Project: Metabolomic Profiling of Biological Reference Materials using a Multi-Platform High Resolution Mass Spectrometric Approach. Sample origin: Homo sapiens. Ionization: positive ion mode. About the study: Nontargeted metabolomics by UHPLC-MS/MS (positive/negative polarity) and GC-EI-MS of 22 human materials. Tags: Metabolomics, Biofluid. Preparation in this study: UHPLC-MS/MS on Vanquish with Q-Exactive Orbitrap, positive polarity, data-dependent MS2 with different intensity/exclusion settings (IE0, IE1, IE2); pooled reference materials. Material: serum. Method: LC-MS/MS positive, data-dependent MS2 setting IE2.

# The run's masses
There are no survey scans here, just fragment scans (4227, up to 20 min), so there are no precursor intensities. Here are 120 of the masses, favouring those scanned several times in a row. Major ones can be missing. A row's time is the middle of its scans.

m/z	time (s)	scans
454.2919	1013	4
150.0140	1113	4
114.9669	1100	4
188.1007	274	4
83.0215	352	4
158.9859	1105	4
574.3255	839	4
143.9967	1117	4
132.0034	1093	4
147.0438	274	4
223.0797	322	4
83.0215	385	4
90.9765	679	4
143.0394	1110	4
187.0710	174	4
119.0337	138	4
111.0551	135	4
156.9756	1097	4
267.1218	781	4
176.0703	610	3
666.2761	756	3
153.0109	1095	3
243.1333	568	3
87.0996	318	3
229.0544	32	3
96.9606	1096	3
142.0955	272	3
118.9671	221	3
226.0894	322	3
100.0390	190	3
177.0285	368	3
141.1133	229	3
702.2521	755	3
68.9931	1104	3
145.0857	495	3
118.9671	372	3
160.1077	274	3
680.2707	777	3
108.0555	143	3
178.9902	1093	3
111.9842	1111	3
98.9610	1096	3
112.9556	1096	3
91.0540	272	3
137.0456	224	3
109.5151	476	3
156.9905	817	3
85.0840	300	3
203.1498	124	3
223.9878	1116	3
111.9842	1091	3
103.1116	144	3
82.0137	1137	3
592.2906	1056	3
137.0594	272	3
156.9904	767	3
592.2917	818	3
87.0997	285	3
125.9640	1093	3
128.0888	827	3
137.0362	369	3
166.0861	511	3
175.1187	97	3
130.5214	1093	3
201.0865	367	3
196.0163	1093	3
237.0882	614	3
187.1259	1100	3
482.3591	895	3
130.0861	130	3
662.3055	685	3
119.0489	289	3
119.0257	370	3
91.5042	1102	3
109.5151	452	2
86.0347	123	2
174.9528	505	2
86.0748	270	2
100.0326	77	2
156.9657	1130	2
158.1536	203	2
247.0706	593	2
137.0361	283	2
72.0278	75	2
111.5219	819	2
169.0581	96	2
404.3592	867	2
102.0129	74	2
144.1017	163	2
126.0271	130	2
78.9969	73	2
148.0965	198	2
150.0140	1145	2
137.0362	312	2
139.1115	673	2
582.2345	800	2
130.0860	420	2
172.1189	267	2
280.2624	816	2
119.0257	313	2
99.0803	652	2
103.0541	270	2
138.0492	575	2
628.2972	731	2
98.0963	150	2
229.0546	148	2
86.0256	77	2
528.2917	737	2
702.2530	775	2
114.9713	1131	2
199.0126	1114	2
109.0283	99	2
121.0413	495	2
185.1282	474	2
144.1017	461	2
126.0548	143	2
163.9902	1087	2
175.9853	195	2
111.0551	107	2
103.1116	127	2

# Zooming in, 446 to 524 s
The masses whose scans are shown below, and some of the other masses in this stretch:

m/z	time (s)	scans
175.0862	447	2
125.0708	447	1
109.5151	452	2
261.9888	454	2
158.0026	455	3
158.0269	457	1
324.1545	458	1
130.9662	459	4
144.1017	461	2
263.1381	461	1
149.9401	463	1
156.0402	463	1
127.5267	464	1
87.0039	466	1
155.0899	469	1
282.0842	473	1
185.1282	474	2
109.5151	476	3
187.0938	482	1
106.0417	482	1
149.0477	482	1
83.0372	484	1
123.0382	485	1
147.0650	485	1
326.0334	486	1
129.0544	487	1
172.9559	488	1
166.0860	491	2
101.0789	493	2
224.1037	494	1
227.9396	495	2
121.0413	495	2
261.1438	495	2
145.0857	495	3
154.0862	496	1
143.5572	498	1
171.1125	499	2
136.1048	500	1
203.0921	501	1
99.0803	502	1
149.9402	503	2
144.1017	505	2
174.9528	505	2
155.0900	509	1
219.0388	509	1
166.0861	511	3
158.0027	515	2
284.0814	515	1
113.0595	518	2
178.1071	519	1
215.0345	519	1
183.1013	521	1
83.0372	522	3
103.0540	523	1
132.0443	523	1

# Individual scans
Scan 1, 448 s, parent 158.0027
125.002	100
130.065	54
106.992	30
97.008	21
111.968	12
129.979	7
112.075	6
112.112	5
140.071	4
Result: Not annotated.

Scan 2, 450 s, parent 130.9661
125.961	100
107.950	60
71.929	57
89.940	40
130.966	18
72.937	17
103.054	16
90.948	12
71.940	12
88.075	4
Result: Reads as inorganic or metal-containing ion.

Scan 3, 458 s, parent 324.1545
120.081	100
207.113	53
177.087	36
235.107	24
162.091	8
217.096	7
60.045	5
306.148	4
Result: [M+H]+ of C15H21N3O5; probably Phe-Ser-Ala, CC(NC(=O)C(CO)NC(=O)C(N)Cc1ccccc1)C(=O)O or a near isomer.
Peak formulas, by exact mass:
m/z 60.045 C2H6NO+
m/z 120.081 C8H10N+
m/z 162.091 C10H12NO+
m/z 177.087 C6H13N2O4+
m/z 207.113 C11H15N2O2+
m/z 217.096 C12H13N2O2+
m/z 235.107 C12H15N2O3+ loss of C3H7NO2

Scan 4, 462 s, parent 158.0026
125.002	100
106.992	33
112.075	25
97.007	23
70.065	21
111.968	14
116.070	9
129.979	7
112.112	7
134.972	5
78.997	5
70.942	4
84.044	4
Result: Not annotated.

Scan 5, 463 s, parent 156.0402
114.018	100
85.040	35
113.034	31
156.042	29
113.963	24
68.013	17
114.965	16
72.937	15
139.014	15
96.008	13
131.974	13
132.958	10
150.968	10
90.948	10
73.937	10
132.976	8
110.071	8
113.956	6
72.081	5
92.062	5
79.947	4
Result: C5H6N3O3+; most likely C5H5N3O3 as [M+H]+. No structure assigned.
Peak formulas, by exact mass:
m/z 68.013 C3H2NO+ loss of C2H4N2O2
m/z 85.040 C3H5N2O+ loss of C2HNO2
m/z 96.008 C4H2NO2+ loss of CH4N2O
m/z 113.034 C4H5N2O2+ loss of HNCO
m/z 114.018 C4H4NO3+ loss of CH2N2
m/z 139.014 C5H3N2O3+ loss of NH3
m/z 156.042 C5H6N3O3+ precursor

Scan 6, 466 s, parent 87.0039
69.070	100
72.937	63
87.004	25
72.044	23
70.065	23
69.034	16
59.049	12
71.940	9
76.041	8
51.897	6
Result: No confident match or formula.

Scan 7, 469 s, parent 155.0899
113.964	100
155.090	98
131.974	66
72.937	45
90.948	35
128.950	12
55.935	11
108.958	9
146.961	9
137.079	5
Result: Reads as inorganic or metal-containing ion.

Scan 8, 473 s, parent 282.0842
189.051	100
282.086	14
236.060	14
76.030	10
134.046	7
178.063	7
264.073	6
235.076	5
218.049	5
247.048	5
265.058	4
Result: Ranked ion formulas (unconfirmed): C13H13N3NaO3+ 0.08. By mass alone: 134.046 C5H4N5+.

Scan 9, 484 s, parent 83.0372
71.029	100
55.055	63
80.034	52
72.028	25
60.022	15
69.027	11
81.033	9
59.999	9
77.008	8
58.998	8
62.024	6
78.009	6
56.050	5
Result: Unknown.

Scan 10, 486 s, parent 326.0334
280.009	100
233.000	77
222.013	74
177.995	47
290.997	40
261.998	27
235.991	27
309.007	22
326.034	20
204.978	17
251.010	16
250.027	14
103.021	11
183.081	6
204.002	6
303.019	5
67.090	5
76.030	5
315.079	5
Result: Reads as metal adduct ion.

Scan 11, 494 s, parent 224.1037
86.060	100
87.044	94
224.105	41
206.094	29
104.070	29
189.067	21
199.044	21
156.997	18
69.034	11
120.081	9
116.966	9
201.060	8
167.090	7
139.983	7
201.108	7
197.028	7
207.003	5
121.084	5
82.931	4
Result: Ranked ion formulas (unconfirmed): C8H19NO4P+ 0.80. The first would be C8H18NO4P as [M+H]+. If C8H19NO4P+: assigned product ions: 206.094 C8H17NO3P+, 189.067 C8H14O3P+, 120.081 C8H10N+, 86.060 C4H8NO+, 69.034 C4H5O+. Precursor loses H2O to 206.094, H2O + NH3 to 189.067.

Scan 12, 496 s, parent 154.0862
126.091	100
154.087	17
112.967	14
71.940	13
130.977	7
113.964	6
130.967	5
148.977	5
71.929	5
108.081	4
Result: Tentative composition C8H12NO2+.
Peak formulas, by exact mass:
m/z 108.081 C7H10N+ loss of CH2O2
m/z 126.091 C7H12NO+ loss of CO
m/z 154.087 C8H12NO2+ precursor

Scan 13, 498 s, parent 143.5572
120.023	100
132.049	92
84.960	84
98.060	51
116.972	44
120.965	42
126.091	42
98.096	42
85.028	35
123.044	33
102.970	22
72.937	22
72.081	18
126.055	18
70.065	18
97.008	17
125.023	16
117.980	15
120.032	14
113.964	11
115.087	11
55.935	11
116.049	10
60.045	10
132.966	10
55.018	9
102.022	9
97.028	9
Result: Not annotated.

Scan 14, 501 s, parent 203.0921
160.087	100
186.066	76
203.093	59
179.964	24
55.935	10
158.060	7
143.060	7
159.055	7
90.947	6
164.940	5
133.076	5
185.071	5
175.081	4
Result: C10H11N4O+; most likely C10H10N4O as [M+H]+. No structure assigned.
Peak formulas, by exact mass:
m/z 133.076 C8H9N2+ loss of C2H2N2O
m/z 143.060 C9H7N2+ loss of CH4N2O
m/z 159.055 C9H7N2O+ loss of CH4N2
m/z 160.087 C9H10N3+ loss of HNCO
m/z 186.066 C10H8N3O+ loss of NH3
m/z 203.093 C10H11N4O+ precursor

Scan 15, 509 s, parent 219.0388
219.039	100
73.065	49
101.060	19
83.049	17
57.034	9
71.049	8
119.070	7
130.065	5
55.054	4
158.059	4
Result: Ranked ion formulas (unconfirmed): C6H13NaO5P+ 0.47. By mass alone: 83.049 C5H7O+, 71.049 C4H7O+, 57.034 C3H5O+, 55.054 C4H7+.

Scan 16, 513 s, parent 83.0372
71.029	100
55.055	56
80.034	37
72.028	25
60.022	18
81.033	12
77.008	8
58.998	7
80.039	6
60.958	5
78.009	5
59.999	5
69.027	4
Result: Unknown.

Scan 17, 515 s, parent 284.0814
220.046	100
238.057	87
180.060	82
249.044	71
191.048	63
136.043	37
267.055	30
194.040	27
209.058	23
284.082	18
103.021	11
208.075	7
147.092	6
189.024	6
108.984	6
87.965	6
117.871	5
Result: Precursor loses NH3 to 267.055, H2O + NH3 to 249.044. By mass alone: 147.092 C9H11N2+.

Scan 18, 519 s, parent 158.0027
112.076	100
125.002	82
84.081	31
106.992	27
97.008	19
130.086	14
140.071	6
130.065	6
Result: No confident match or formula.

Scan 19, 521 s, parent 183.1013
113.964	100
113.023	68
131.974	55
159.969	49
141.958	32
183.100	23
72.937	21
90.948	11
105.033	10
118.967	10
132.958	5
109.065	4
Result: Tentative composition C10H15O3+. This spectrum alone may not be enough to confirm it. Much of the strong signal is not assigned to this ion.

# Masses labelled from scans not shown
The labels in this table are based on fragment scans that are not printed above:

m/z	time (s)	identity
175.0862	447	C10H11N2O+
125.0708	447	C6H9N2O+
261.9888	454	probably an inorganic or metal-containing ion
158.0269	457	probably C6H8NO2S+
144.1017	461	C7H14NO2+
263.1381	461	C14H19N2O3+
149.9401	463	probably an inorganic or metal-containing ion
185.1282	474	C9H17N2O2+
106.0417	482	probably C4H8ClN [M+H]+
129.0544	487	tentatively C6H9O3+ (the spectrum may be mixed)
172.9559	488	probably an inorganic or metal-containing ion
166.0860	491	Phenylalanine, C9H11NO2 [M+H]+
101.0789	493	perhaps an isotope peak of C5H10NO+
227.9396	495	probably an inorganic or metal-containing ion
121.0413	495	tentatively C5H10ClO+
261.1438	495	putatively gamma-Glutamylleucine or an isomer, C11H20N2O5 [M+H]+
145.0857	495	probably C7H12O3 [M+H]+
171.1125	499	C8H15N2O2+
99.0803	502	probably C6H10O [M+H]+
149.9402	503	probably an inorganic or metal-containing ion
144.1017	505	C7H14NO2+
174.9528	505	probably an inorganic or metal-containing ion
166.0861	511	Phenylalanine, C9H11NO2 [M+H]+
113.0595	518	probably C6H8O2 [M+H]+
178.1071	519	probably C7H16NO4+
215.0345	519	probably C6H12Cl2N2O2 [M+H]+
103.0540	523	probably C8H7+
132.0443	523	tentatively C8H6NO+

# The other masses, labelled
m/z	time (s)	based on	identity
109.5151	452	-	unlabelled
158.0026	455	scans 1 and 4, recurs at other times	unlabelled (perhaps background, or a peak's tail)
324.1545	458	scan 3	likely Phe-Ser-Ala or an isomer, C15H21N3O5 [M+H]+
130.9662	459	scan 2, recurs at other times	probably an inorganic or metal-containing ion (perhaps background, or a peak's tail)
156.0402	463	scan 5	probably C5H5N3O3 [M+H]+
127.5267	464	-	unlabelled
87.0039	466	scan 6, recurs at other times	unlabelled (perhaps background, or a peak's tail)
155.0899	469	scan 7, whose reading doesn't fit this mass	unlabelled
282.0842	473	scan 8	unlabelled
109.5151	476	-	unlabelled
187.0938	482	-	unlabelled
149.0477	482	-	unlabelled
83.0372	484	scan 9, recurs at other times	unlabelled (perhaps background, or a peak's tail)
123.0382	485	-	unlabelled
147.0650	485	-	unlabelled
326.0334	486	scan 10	probably a metal adduct ion
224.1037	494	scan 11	unlabelled
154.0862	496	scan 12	tentatively C8H12NO2+
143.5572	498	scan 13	unlabelled
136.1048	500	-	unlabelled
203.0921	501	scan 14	probably C10H10N4O [M+H]+
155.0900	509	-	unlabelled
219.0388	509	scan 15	unlabelled
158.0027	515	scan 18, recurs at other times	unlabelled (perhaps background, or a peak's tail)
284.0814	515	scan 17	unlabelled
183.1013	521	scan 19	tentatively C10H15O3+ (the spectrum may be mixed)
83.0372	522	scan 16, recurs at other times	unlabelled (perhaps background, or a peak's tail)